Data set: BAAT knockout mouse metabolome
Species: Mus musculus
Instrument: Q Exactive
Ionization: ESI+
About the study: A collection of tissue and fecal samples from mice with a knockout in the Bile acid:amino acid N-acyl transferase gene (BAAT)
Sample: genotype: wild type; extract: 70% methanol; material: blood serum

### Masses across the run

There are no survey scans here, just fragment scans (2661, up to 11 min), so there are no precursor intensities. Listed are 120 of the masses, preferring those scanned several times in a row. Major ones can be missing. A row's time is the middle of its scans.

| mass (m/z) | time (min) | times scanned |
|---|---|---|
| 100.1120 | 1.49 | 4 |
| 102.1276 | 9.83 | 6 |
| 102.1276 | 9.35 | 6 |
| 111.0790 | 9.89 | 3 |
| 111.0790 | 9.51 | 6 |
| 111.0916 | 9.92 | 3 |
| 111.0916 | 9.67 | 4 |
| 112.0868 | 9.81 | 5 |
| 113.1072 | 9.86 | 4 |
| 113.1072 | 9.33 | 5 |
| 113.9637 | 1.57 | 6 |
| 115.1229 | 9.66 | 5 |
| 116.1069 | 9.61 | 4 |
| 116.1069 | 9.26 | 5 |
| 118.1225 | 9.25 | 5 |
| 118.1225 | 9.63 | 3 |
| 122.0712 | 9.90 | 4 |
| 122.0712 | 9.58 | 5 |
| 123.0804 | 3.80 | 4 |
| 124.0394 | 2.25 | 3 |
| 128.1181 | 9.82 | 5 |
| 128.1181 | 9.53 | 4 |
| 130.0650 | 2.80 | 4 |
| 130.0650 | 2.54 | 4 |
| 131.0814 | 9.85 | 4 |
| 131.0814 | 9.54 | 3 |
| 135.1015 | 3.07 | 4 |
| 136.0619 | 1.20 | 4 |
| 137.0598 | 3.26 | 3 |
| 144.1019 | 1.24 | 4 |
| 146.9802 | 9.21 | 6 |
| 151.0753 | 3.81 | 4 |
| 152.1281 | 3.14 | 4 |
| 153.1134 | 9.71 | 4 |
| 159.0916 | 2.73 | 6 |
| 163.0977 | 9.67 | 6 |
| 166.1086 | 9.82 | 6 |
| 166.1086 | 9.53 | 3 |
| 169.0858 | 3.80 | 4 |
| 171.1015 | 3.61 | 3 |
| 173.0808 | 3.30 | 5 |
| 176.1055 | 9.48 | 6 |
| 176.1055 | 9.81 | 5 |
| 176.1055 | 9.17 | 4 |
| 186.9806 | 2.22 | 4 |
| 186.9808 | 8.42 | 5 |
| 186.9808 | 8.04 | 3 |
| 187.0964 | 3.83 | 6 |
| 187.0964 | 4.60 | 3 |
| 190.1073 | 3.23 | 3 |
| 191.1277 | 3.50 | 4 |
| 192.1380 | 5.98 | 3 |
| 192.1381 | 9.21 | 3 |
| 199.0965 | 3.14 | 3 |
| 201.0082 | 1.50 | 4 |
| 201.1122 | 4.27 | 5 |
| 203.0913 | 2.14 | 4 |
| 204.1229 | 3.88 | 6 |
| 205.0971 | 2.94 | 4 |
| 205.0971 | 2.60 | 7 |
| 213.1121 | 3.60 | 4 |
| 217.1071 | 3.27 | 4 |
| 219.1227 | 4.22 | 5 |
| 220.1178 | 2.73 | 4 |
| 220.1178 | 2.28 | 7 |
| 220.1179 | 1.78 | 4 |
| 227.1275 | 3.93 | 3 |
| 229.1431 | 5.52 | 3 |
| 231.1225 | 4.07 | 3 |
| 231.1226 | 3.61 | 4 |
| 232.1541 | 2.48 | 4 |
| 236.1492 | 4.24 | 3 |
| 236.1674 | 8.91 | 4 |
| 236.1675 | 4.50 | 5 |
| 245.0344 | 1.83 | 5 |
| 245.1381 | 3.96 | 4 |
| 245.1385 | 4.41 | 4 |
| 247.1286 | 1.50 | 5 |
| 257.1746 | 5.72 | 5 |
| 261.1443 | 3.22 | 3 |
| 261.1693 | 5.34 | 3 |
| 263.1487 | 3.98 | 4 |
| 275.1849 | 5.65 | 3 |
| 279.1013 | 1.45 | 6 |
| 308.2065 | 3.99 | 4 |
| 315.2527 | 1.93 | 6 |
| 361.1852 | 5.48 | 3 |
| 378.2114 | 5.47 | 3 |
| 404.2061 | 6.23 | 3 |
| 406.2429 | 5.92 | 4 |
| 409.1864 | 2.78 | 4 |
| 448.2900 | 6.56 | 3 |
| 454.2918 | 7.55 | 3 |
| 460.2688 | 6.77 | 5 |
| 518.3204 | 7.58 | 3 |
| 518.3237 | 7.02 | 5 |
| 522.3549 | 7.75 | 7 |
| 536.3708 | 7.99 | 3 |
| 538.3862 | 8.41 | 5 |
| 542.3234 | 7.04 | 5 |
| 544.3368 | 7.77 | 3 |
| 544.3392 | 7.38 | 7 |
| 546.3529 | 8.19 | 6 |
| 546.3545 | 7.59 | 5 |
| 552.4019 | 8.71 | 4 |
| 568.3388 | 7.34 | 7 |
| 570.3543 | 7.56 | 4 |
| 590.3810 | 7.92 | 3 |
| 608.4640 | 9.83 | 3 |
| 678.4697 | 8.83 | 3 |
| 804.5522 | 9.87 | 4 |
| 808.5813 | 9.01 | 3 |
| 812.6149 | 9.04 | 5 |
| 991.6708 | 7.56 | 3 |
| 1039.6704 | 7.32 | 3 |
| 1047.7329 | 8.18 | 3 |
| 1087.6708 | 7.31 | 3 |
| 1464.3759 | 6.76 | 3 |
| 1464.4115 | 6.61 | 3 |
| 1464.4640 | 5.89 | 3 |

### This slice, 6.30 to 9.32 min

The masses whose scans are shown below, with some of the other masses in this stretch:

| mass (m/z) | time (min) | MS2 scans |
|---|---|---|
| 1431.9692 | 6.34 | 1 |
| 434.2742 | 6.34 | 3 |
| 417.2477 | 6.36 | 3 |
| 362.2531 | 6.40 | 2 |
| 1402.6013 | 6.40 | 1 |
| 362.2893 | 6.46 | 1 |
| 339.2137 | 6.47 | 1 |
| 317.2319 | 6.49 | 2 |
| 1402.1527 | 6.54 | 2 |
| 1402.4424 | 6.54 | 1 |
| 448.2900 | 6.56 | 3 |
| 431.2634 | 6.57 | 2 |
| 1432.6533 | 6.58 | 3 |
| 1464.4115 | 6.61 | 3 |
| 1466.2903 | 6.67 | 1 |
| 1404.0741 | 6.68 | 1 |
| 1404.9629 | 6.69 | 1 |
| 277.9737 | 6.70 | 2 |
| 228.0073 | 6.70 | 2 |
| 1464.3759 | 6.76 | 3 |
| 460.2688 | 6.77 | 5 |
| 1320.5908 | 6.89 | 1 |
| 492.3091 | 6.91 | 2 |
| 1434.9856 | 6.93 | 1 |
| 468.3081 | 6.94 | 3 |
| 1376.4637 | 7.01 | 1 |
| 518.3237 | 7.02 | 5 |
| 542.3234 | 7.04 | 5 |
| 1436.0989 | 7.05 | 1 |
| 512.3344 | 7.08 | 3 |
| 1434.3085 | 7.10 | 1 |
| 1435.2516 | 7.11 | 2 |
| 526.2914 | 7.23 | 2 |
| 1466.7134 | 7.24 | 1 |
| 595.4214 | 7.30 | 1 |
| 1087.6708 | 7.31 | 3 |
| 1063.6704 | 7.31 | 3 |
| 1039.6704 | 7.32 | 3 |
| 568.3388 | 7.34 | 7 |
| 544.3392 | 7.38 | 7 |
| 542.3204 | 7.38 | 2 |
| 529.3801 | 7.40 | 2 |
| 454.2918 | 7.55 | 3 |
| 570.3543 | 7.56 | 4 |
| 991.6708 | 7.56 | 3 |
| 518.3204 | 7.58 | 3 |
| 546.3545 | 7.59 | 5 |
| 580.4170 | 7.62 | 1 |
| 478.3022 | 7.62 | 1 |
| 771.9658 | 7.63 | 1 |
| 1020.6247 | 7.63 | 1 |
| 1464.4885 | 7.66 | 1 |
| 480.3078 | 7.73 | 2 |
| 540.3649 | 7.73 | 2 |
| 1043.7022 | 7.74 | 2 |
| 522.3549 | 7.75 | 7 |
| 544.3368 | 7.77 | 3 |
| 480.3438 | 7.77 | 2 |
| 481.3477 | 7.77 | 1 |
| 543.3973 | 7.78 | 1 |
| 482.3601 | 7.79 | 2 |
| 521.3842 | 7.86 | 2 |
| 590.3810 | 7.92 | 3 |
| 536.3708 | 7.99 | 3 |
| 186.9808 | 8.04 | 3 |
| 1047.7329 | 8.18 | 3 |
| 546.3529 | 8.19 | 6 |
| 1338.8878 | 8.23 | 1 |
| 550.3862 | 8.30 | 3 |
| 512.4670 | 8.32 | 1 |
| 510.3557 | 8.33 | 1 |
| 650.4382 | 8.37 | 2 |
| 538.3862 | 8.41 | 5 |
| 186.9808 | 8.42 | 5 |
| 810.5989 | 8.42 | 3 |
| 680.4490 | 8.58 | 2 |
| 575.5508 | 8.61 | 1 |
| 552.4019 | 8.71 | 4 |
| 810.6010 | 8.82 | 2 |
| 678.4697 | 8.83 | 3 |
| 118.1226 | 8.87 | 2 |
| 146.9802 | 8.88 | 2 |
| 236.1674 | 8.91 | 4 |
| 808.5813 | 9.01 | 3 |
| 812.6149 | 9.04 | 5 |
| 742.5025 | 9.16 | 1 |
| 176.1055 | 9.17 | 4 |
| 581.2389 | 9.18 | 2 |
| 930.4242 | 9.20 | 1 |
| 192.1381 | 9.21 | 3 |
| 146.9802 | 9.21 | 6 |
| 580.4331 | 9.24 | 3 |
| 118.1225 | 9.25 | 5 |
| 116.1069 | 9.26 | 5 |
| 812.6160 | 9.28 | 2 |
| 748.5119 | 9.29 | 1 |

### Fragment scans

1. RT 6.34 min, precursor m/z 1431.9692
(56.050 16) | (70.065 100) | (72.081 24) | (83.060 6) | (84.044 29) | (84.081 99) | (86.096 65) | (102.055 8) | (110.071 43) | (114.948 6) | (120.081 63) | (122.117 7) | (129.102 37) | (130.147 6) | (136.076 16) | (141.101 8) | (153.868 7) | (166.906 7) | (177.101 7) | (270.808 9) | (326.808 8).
By mass alone: 136.076 C8H10NO+, 129.102 C6H13N2O+, 120.081 C8H10N+, 110.071 C5H8N3+, 102.055 C4H8NO2+, 86.096 C5H12N+, 84.081 C5H10N+, 84.044 C4H6NO+, 83.060 C4H7N2+, 72.081 C4H10N+, 70.065 C4H8N+, 56.050 C3H6N+. Possible markers: 136.076 (tyrosine immonium), 120.081 (phenylalanine immonium), 110.071 (histidine immonium). No confident formula. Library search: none.

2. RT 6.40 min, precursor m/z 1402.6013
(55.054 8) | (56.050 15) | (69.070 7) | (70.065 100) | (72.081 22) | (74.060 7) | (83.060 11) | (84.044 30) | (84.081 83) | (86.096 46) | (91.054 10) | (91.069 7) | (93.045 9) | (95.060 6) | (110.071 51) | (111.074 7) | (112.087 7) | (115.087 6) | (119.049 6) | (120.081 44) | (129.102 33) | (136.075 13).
By mass alone: 136.075 C8H10NO+, 129.102 C6H13N2O+, 120.081 C8H10N+, 115.087 C5H11N2O+, 112.087 C5H10N3+, 110.071 C5H8N3+, 95.060 C5H7N2+, 93.045 C5H5N2+, 91.054 C7H7+, 86.096 C5H12N+, 84.081 C5H10N+, 84.044 C4H6NO+, 83.060 C4H7N2+, 74.060 C3H8NO+, 72.081 C4H10N+, 70.065 C4H8N+, 69.070 C5H9+, 56.050 C3H6N+, 55.054 C4H7+. Possible markers: 120.081 (phenylalanine immonium), 110.071 (histidine immonium), 86.096 (leucine or isoleucine immonium). No confident formula. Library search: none.

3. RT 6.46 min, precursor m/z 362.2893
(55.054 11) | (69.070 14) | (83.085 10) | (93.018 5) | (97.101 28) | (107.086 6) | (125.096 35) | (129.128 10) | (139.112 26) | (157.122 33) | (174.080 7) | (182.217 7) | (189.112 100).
Ion formula C19H40NO5+; adduct and structure open.
Annotated peaks:
  189.112 C9H17O4+ (C10H23NO lost)
  157.122 C9H17O2+
  139.112 C9H15O+
  129.128 C8H17O+
  125.096 C8H13O+
  107.086 C8H11+
  97.101 C7H13+
  93.018 C2H5O4+
  83.085 C6H11+
  69.070 C5H9+
  55.054 C4H7+

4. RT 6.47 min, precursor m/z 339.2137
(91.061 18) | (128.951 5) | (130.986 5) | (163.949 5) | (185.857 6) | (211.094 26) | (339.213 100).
Ion formula C17H32NaO5+; adduct and structure open. Another ion of the same compound would help confirm this.

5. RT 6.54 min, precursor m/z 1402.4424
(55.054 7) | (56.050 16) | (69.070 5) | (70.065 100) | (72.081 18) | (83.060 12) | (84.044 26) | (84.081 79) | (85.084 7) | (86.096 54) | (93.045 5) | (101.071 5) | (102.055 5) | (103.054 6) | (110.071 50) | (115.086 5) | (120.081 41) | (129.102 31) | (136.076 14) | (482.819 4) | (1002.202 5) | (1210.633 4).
By mass alone: 136.076 C8H10NO+, 129.102 C6H13N2O+, 120.081 C8H10N+, 110.071 C5H8N3+, 103.054 C8H7+, 102.055 C4H8NO2+, 86.096 C5H12N+, 84.081 C5H10N+, 84.044 C4H6NO+, 83.060 C4H7N2+, 72.081 C4H10N+, 70.065 C4H8N+, 69.070 C5H9+, 56.050 C3H6N+, 55.054 C4H7+. Possible markers: 120.081 (phenylalanine immonium), 110.071 (histidine immonium), 86.096 (leucine or isoleucine immonium). No confident formula. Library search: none.

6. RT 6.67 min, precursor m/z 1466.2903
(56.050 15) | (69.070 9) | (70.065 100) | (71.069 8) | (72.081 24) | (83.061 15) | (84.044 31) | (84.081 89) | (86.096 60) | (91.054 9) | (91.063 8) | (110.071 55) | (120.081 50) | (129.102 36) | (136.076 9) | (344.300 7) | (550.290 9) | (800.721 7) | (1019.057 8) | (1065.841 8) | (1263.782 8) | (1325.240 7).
By mass alone: 136.076 C8H10NO+, 129.102 C6H13N2O+, 120.081 C8H10N+, 110.071 C5H8N3+, 91.054 C7H7+, 86.096 C5H12N+, 84.081 C5H10N+, 84.044 C4H6NO+, 83.061 C4H7N2+, 72.081 C4H10N+, 70.065 C4H8N+, 69.070 C5H9+, 56.050 C3H6N+. Possible markers: 120.081 (phenylalanine immonium), 110.071 (histidine immonium), 86.096 (leucine or isoleucine immonium). No confident formula. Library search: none.

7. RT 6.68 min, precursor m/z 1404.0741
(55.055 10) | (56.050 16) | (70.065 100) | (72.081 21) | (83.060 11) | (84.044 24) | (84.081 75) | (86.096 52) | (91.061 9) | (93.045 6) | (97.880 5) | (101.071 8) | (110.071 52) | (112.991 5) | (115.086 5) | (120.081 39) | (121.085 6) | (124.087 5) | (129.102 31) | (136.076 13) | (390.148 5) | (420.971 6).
By mass alone: 136.076 C8H10NO+, 129.102 C6H13N2O+, 124.087 C6H10N3+, 120.081 C8H10N+, 115.086 C5H11N2O+, 110.071 C5H8N3+, 101.071 C4H9N2O+, 93.045 C5H5N2+, 86.096 C5H12N+, 84.081 C5H10N+, 84.044 C4H6NO+, 83.060 C4H7N2+, 72.081 C4H10N+, 70.065 C4H8N+, 56.050 C3H6N+, 55.055 C4H7+. Possible markers: 120.081 (phenylalanine immonium), 110.071 (histidine immonium), 86.096 (leucine or isoleucine immonium). No confident formula. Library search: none.

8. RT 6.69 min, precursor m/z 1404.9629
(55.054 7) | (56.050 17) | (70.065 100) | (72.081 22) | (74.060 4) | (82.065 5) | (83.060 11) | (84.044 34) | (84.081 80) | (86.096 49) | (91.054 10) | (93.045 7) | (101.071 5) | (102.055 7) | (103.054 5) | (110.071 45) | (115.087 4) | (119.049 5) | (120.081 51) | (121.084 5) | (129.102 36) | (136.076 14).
By mass alone: 136.076 C8H10NO+, 129.102 C6H13N2O+, 120.081 C8H10N+, 110.071 C5H8N3+, 103.054 C8H7+, 102.055 C4H8NO2+, 101.071 C4H9N2O+, 93.045 C5H5N2+, 91.054 C7H7+, 86.096 C5H12N+, 84.081 C5H10N+, 84.044 C4H6NO+, 83.060 C4H7N2+, 82.065 C5H8N+, 72.081 C4H10N+, 70.065 C4H8N+, 56.050 C3H6N+, 55.054 C4H7+. Possible markers: 120.081 (phenylalanine immonium), 110.071 (histidine immonium), 86.096 (leucine or isoleucine immonium). No confident formula. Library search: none.

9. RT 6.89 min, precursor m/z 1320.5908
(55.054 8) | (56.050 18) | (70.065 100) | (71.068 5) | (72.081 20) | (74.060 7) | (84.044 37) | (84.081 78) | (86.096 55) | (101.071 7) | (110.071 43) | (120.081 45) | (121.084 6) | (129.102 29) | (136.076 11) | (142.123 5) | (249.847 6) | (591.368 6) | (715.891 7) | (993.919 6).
By mass alone: 136.076 C8H10NO+, 129.102 C6H13N2O+, 120.081 C8H10N+, 110.071 C5H8N3+, 101.071 C4H9N2O+, 86.096 C5H12N+, 84.081 C5H10N+, 84.044 C4H6NO+, 74.060 C3H8NO+, 72.081 C4H10N+, 70.065 C4H8N+, 56.050 C3H6N+, 55.054 C4H7+. Possible markers: 120.081 (phenylalanine immonium), 110.071 (histidine immonium), 86.096 (leucine or isoleucine immonium). No confident formula. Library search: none.

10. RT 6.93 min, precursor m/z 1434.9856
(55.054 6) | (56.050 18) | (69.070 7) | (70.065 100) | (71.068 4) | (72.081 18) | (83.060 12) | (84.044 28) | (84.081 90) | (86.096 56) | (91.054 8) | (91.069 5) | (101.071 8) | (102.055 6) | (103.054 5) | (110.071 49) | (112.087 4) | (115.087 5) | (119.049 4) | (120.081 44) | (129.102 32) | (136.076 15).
By mass alone: 136.076 C8H10NO+, 129.102 C6H13N2O+, 120.081 C8H10N+, 110.071 C5H8N3+, 103.054 C8H7+, 102.055 C4H8NO2+, 101.071 C4H9N2O+, 91.054 C7H7+, 86.096 C5H12N+, 84.081 C5H10N+, 84.044 C4H6NO+, 83.060 C4H7N2+, 72.081 C4H10N+, 70.065 C4H8N+, 69.070 C5H9+, 56.050 C3H6N+, 55.054 C4H7+. Possible markers: 120.081 (phenylalanine immonium), 110.071 (histidine immonium), 86.096 (leucine or isoleucine immonium). No confident formula. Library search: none.

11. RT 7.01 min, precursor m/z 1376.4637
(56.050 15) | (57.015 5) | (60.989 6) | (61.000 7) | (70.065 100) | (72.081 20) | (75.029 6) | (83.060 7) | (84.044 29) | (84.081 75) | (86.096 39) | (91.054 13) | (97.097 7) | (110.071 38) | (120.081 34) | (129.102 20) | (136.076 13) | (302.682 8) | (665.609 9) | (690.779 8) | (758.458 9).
By mass alone: 136.076 C8H10NO+, 129.102 C6H13N2O+, 120.081 C8H10N+, 110.071 C5H8N3+, 91.054 C7H7+, 86.096 C5H12N+, 84.081 C5H10N+, 84.044 C4H6NO+, 83.060 C4H7N2+, 72.081 C4H10N+, 70.065 C4H8N+, 56.050 C3H6N+. Possible markers: 120.081 (phenylalanine immonium), 110.071 (histidine immonium), 86.096 (leucine or isoleucine immonium). No confident formula. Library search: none.

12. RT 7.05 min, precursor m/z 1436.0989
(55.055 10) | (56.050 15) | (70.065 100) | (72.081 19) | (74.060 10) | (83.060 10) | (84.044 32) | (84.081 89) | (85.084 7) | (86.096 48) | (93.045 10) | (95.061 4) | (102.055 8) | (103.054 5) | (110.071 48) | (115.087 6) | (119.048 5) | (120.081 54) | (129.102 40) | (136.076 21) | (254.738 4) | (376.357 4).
By mass alone: 136.076 C8H10NO+, 129.102 C6H13N2O+, 120.081 C8H10N+, 115.087 C5H11N2O+, 110.071 C5H8N3+, 103.054 C8H7+, 102.055 C4H8NO2+, 93.045 C5H5N2+, 86.096 C5H12N+, 84.081 C5H10N+, 84.044 C4H6NO+, 83.060 C4H7N2+, 74.060 C3H8NO+, 72.081 C4H10N+, 70.065 C4H8N+, 56.050 C3H6N+, 55.055 C4H7+. Possible markers: 136.076 (tyrosine immonium), 120.081 (phenylalanine immonium), 110.071 (histidine immonium). No confident formula. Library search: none.

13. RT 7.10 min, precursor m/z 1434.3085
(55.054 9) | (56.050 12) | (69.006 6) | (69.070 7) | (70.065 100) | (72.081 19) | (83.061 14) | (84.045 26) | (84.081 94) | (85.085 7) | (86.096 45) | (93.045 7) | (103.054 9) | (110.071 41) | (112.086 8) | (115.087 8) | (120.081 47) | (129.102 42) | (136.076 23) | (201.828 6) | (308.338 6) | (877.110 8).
By mass alone: 136.076 C8H10NO+, 129.102 C6H13N2O+, 120.081 C8H10N+, 115.087 C5H11N2O+, 112.086 C5H10N3+, 110.071 C5H8N3+, 103.054 C8H7+, 93.045 C5H5N2+, 86.096 C5H12N+, 84.081 C5H10N+, 84.045 C4H6NO+, 83.061 C4H7N2+, 72.081 C4H10N+, 70.065 C4H8N+, 69.070 C5H9+, 56.050 C3H6N+, 55.054 C4H7+. Possible markers: 136.076 (tyrosine immonium), 120.081 (phenylalanine immonium), 110.071 (histidine immonium). No confident formula. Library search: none.

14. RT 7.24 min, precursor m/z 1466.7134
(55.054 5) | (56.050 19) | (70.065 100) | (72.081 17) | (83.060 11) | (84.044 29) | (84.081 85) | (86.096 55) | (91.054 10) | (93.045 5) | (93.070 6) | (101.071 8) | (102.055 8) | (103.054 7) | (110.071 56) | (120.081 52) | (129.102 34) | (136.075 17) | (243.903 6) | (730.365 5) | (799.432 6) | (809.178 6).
By mass alone: 136.075 C8H10NO+, 129.102 C6H13N2O+, 120.081 C8H10N+, 110.071 C5H8N3+, 103.054 C8H7+, 102.055 C4H8NO2+, 101.071 C4H9N2O+, 93.070 C7H9+, 91.054 C7H7+, 86.096 C5H12N+, 84.081 C5H10N+, 84.044 C4H6NO+, 83.060 C4H7N2+, 72.081 C4H10N+, 70.065 C4H8N+, 56.050 C3H6N+, 55.054 C4H7+. Possible markers: 136.075 (tyrosine immonium), 120.081 (phenylalanine immonium), 110.071 (histidine immonium). No confident formula. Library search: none.

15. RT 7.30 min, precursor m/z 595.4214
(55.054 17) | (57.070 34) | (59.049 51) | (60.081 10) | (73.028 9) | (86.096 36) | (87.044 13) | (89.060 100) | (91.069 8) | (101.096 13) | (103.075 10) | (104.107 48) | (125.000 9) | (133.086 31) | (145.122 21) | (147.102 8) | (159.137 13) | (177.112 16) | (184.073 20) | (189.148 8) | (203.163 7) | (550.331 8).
By mass alone: 159.137 C9H19O2+, 145.122 C8H17O2+, 133.086 C6H13O3+, 104.107 C5H14NO+, 103.075 C5H11O2+, 101.096 C6H13O+, 89.060 C4H9O2+, 87.044 C4H7O2+, 86.096 C5H12N+, 73.028 C3H5O2+, 60.081 C3H10N+, 59.049 C3H7O+, 57.070 C4H9+, 55.054 C4H7+. Possible markers: 133.086 (polyethylene glycol unit), 104.107 (choline), 89.060 (polyethylene glycol unit). No confident formula. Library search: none.

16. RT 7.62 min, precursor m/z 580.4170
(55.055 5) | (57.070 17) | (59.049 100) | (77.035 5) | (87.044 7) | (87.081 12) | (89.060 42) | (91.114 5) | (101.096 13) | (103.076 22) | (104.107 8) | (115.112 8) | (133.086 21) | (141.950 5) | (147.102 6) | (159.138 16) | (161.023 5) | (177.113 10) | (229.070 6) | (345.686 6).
By mass alone: 159.138 C9H19O2+, 133.086 C6H13O3+, 115.112 C7H15O+, 104.107 C5H14NO+, 103.076 C5H11O2+, 101.096 C6H13O+, 89.060 C4H9O2+, 87.081 C5H11O+, 87.044 C4H7O2+, 59.049 C3H7O+, 57.070 C4H9+, 55.055 C4H7+. Possible markers: 133.086 (polyethylene glycol unit), 89.060 (polyethylene glycol unit). No confident formula. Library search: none.

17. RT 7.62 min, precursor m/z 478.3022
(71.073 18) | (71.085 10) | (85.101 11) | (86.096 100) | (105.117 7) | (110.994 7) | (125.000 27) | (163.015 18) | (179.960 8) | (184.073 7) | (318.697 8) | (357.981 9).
By mass alone: 86.096 C5H12N+, 85.101 C6H13+, 71.085 C5H11+. No confident formula. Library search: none.

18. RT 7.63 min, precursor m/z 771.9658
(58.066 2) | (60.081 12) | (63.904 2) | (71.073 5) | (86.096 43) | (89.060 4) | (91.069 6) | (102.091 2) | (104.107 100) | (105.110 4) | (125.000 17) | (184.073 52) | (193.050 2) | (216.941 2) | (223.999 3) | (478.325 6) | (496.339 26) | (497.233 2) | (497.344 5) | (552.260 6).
By mass alone: 104.107 C5H14NO+, 86.096 C5H12N+, 60.081 C3H10N+. Possible markers: 104.107 (choline). No confident formula. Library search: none.

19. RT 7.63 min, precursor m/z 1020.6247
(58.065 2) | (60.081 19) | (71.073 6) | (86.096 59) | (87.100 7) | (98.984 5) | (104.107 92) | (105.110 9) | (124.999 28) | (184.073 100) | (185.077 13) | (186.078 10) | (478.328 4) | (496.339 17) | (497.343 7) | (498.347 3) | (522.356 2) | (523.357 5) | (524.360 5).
By mass alone: 104.107 C5H14NO+, 86.096 C5H12N+, 60.081 C3H10N+. Possible markers: 104.107 (choline). No confident formula. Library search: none.

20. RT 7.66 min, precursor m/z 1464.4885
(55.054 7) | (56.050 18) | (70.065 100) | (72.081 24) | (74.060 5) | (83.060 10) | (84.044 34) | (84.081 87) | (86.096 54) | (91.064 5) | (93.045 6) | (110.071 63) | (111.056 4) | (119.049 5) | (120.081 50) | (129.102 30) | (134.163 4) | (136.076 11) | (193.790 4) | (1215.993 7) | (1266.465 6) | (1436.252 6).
By mass alone: 136.076 C8H10NO+, 129.102 C6H13N2O+, 120.081 C8H10N+, 110.071 C5H8N3+, 93.045 C5H5N2+, 86.096 C5H12N+, 84.081 C5H10N+, 84.044 C4H6NO+, 83.060 C4H7N2+, 72.081 C4H10N+, 70.065 C4H8N+, 56.050 C3H6N+, 55.054 C4H7+. Possible markers: 120.081 (phenylalanine immonium), 110.071 (histidine immonium), 86.096 (leucine or isoleucine immonium). No confident formula. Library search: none.

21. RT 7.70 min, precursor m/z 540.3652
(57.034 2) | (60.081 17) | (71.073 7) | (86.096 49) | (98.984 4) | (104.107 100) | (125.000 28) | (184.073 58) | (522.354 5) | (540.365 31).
C26H55NO8P+; most likely C26H54NO8P as [M+H]+. No structure assigned. Class: Glycerophospholipids.
Annotated peaks:
  540.365 precursor
  522.354 C26H53NO7P+ (H2O lost)
  184.073 C5H15NO4P+
  125.000 C2H6O4P+
  104.107 C5H14NO+
  86.096 C5H12N+
  60.081 C3H10N+

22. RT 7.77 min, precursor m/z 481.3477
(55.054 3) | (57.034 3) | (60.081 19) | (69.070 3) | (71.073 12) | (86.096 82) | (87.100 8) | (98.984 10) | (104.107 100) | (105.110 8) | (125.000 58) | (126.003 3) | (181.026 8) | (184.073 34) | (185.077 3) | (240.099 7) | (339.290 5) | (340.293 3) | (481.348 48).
Tentatively the lipid LPC O-16:1 (C24H50NO6P, [M+H]+). What was isolated is the M+1 isotope of that ion.

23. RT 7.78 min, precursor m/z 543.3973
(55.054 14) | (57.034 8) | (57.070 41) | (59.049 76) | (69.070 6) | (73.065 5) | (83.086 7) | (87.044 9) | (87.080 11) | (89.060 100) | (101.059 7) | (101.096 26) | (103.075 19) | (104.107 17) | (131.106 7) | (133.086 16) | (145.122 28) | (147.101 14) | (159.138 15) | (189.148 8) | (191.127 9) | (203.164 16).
By mass alone: 159.138 C9H19O2+, 147.101 C7H15O3+, 145.122 C8H17O2+, 133.086 C6H13O3+, 131.106 C7H15O2+, 104.107 C5H14NO+, 103.075 C5H11O2+, 101.096 C6H13O+, 101.059 C5H9O2+, 89.060 C4H9O2+, 87.080 C5H11O+, 87.044 C4H7O2+, 83.086 C6H11+, 73.065 C4H9O+, 69.070 C5H9+, 59.049 C3H7O+, 57.070 C4H9+, 57.034 C3H5O+, 55.054 C4H7+. Possible markers: 133.086 (polyethylene glycol unit), 104.107 (choline), 89.060 (polyethylene glycol unit). No confident formula. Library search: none.

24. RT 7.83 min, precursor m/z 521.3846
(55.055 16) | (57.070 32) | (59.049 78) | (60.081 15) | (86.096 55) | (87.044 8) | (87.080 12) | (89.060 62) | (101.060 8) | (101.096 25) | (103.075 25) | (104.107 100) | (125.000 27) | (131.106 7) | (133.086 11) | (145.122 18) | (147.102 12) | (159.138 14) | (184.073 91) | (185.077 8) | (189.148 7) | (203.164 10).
By mass alone: 159.138 C9H19O2+, 147.102 C7H15O3+, 145.122 C8H17O2+, 133.086 C6H13O3+, 131.106 C7H15O2+, 104.107 C5H14NO+, 103.075 C5H11O2+, 101.096 C6H13O+, 101.060 C5H9O2+, 89.060 C4H9O2+, 87.080 C5H11O+, 87.044 C4H7O2+, 86.096 C5H12N+, 60.081 C3H10N+, 59.049 C3H7O+, 57.070 C4H9+, 55.055 C4H7+. Possible markers: 104.107 (choline), 89.060 (polyethylene glycol unit). No confident formula. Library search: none.

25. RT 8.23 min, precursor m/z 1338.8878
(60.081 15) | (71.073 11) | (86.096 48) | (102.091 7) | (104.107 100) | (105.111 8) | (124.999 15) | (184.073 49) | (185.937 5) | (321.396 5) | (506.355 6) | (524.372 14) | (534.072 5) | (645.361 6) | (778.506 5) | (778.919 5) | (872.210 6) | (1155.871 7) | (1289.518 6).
By mass alone: 104.107 C5H14NO+, 102.091 C5H12NO+, 86.096 C5H12N+, 60.081 C3H10N+. Possible markers: 104.107 (choline). No confident formula. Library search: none.

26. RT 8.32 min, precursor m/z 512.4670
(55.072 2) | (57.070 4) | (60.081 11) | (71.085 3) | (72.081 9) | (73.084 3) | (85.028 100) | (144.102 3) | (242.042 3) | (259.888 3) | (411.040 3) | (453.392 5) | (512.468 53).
CAR 24:0, C31H61NO4, [M+H]+; acylcarnitine by its class-specific fragments. The spectrum gives chain length, not branching or attachment site.
Annotated peaks:
  512.468 precursor
  453.392 C28H53O4+ (C3H9N lost)
  85.028 C4H5O2+
  72.081 C4H10N+
  60.081 C3H10N+

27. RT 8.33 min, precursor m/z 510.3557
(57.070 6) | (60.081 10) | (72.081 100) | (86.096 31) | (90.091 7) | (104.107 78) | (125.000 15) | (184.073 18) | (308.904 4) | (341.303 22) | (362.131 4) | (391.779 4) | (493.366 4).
C25H53NO7P+; most likely C25H52NO7P as [M+H]+. No structure assigned. Class: Glycerophospholipids.
Annotated peaks:
  184.073 C5H15NO4P+
  125.000 C2H6O4P+
  104.107 C5H14NO+
  90.091 C4H12NO+
  86.096 C5H12N+
  72.081 C4H10N+
  60.081 C3H10N+
  57.070 C4H9+
Chance of each structure for C25H52NO7P [M+H]+:
  0.46 CCCCCCCCCCCCCCCCCC(=O)OCC(O)COP(=O)(O)OCCN(C)C
  0.03 CCCCCCCCCCCCCCCCCC(=O)OC(CO)COP(=O)(O)OCCN(C)C
  0.51 something else

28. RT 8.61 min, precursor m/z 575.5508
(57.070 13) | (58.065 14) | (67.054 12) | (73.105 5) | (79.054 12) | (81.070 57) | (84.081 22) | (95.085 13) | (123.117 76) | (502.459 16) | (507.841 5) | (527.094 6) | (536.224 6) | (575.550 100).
Tentative composition C37H71N2O2+.
Annotated peaks:
  575.550 precursor
  123.117 C9H15+
  95.085 C7H11+
  84.081 C5H10N+
  81.070 C6H9+
  79.054 C6H7+
  67.054 C5H7+
  58.065 C3H8N+
  57.070 C4H9+
Chance of each structure for C37H70N2O2 [M+H]+:
  0.12 CCCCCCCCCCCCCCCCCCCCCCCCC1CC(=O)N(C2CC(C)(C)NC(C)(C)C2)C1=O (in silico)
  0.88 something else

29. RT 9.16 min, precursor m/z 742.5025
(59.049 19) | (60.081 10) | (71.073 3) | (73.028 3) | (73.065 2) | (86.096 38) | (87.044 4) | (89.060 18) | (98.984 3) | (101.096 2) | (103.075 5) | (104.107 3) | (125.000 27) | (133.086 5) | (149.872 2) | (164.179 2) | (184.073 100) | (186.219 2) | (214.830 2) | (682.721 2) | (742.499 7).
Tentatively the lipid PC 32:4;O (C40H72NO9P, [M+H]+).
Annotated peaks:
  742.499 precursor
  184.073 C5H15NO4P+
  125.000 C2H6O4P+
  103.075 C5H11O2+
  86.096 C5H12N+
  60.081 C3H10N+
  59.049 C3H7O+

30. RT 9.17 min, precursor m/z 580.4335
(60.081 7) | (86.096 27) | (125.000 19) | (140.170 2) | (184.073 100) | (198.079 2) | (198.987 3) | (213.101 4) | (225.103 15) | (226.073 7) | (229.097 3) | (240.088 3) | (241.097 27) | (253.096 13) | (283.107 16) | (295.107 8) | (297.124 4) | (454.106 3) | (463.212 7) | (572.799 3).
C30H63NO7P+; most likely C30H62NO7P as [M+H]+. No structure assigned. Class: Glycerophospholipids.
Annotated peaks:
  184.073 C5H15NO4P+
  125.000 C2H6O4P+
  86.096 C5H12N+
  60.081 C3H10N+

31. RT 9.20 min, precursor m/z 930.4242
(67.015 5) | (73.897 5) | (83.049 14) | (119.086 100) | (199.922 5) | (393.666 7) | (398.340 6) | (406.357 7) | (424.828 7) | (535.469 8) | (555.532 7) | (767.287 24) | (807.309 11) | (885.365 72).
Neutral losses: C2H7N to 885.365. By mass alone: 119.086 C9H11+, 83.049 C5H7O+. No confident formula. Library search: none.

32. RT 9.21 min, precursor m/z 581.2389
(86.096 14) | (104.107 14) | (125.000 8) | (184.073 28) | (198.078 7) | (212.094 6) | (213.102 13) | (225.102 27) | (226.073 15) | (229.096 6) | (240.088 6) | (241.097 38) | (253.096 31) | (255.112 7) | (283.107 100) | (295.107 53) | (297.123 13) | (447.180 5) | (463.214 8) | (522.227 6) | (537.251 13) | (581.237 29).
By mass alone: 104.107 C5H14NO+, 86.096 C5H12N+. No confident formula. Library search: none.

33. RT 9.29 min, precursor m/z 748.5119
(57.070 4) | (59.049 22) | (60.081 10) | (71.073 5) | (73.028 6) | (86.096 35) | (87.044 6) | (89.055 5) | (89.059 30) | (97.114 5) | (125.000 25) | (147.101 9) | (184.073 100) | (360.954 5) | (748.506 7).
Tentative composition C39H75NO10P+.
Annotated peaks:
  748.506 precursor
  184.073 C5H15NO4P+
  147.101 C7H15O3+
  125.000 C2H6O4P+
  87.044 C4H7O2+
  86.096 C5H12N+
  73.028 C3H5O2+
  60.081 C3H10N+
  59.049 C3H7O+
  57.070 C4H9+

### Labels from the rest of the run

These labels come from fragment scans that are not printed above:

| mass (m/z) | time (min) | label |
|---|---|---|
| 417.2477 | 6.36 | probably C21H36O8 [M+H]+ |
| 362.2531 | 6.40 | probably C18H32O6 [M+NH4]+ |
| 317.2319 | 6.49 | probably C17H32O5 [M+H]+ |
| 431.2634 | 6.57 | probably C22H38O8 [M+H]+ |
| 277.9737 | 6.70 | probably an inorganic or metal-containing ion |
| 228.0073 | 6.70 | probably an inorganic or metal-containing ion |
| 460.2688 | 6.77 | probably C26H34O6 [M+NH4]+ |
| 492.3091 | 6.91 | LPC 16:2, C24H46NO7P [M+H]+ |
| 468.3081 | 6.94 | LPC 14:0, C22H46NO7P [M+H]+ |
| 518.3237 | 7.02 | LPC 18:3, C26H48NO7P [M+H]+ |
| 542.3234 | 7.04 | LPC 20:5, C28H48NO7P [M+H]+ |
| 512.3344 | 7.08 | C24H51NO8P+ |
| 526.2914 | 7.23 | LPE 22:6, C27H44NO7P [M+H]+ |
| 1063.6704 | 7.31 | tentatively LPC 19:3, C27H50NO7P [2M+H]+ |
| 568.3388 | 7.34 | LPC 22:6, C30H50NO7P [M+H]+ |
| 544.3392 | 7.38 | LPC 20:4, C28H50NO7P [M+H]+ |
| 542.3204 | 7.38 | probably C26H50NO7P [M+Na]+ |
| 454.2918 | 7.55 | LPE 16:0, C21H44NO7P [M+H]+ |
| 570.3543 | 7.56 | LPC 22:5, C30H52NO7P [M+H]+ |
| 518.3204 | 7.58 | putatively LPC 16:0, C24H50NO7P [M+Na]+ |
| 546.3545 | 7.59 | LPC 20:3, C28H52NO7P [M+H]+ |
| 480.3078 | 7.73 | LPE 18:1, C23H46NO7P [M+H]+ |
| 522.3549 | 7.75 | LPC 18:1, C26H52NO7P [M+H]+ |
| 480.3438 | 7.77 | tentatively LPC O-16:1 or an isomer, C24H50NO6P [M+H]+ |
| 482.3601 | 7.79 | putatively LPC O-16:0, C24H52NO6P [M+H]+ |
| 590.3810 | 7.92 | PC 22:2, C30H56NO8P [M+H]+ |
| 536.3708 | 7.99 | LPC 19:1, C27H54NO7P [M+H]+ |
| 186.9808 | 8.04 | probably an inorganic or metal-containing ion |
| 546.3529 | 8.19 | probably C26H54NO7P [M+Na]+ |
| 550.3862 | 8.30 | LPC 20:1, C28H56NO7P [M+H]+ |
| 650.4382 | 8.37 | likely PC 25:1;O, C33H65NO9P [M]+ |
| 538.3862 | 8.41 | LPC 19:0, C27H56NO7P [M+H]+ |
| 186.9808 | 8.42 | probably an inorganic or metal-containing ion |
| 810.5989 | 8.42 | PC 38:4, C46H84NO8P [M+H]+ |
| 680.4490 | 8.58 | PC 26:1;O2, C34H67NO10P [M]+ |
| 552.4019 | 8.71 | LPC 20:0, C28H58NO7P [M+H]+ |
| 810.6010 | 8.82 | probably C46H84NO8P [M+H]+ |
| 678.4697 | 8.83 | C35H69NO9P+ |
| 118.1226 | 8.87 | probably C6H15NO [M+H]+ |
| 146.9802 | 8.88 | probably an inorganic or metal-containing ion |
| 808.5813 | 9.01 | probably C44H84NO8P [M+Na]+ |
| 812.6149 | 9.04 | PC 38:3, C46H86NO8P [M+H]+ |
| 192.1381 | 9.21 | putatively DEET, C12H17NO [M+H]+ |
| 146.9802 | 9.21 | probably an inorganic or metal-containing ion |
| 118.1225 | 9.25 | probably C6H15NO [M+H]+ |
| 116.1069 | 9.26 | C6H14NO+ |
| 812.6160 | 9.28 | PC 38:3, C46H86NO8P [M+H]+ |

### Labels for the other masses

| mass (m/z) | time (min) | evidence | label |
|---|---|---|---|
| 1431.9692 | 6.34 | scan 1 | unknown |
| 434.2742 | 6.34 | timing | probably [M+NH4]+ of the molecule that gives 417.2477 (C21H36O8) |
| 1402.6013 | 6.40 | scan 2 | unknown |
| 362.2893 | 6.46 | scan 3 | C19H40NO5+ |
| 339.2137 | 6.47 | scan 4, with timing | probably [M+Na]+ of the molecule that gives 317.2319 (C17H32O5) |
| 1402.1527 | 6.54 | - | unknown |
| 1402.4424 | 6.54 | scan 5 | unknown |
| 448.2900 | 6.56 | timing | probably [M+NH4]+ of the molecule that gives 431.2634 (C22H38O8) |
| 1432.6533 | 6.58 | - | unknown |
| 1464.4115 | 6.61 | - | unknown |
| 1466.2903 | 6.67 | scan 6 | unknown |
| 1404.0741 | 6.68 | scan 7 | unknown |
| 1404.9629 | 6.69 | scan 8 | unknown |
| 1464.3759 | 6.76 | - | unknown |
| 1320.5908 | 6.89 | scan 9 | unknown |
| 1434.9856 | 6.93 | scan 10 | unknown |
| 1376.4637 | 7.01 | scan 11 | unknown |
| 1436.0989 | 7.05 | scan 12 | unknown |
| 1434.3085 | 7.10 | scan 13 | unknown |
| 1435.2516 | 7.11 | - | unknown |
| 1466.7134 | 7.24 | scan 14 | unknown |
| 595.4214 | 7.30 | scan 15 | unknown |
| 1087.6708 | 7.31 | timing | probably [2M+H]+ of the molecule that gives 544.3392 (LPC 20:4) |
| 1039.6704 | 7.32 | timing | probably [2M+H]+ of the molecule that gives 542.3204 (C26H50NO7P) |
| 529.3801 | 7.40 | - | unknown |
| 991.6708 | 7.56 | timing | probably [2M+H]+ of the molecule that gives 518.3204 (putatively LPC 16:0) |
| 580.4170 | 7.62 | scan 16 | unknown |
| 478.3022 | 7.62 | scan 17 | unknown |
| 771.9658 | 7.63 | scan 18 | unknown |
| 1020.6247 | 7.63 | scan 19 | unknown |
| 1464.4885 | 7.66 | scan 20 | unknown |
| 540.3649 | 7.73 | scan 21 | probably C26H54NO8P [M+H]+ |
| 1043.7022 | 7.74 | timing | probably [2M+H]+ of the molecule that gives 522.3549 (LPC 18:1) |
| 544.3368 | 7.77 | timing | probably [M+Na]+ of the molecule that gives 522.3549 (LPC 18:1) |
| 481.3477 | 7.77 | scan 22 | perhaps an isotope peak of C24H51NO6P+ |
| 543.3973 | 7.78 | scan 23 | unknown |
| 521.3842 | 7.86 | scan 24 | unknown |
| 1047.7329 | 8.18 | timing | probably [2M+H]+ of the molecule that gives 546.3529 (C26H54NO7P) |
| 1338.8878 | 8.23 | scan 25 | unknown |
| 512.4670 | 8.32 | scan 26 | CAR 24:0, C31H61NO4 [M+H]+ |
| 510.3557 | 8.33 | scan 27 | probably C25H52NO7P [M+H]+ |
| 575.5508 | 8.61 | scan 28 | tentatively C37H71N2O2+ |
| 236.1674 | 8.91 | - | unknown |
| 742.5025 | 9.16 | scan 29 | tentatively PC 32:4;O, C40H72NO9P [M+H]+ |
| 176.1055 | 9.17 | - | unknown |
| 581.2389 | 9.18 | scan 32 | unknown |
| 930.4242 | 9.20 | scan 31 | unknown |
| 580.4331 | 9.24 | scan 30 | probably C30H62NO7P [M+H]+ |
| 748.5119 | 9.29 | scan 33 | tentatively C39H75NO10P+ |

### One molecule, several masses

- At 6.36 min, 2 masses probably come from one molecule, C21H36O8: 417.2477 [M+H]+ and 434.2742 [M+NH4]+.
- At 6.49 min, 2 masses probably come from one molecule, C17H32O5: 317.2319 [M+H]+ and 339.2137 [M+Na]+.
- At 6.57 min, 2 masses probably come from one molecule, C22H38O8: 431.2634 [M+H]+ and 448.2900 [M+NH4]+.
- At 7.38 min, 2 masses probably come from one molecule, LPC 20:4 (C28H50NO7P): 544.3392 [M+H]+ and 1087.6708 [2M+H]+.
- At 7.38 min, 2 masses probably come from one molecule, C26H50NO7P: 542.3204 [M+Na]+ and 1039.6704 [2M+H]+.
- At 7.58 min, 2 masses probably come from one molecule, putatively LPC 16:0 (C24H50NO7P): 518.3204 [M+Na]+ and 991.6708 [2M+H]+.
- At 7.75 min, 3 masses probably come from one molecule, LPC 18:1 (C26H52NO7P): 522.3549 [M+H]+, 544.3368 [M+Na]+ and 1043.7022 [2M+H]+.
- At 8.19 min, 2 masses probably come from one molecule, C26H54NO7P: 546.3529 [M+Na]+ and 1047.7329 [2M+H]+.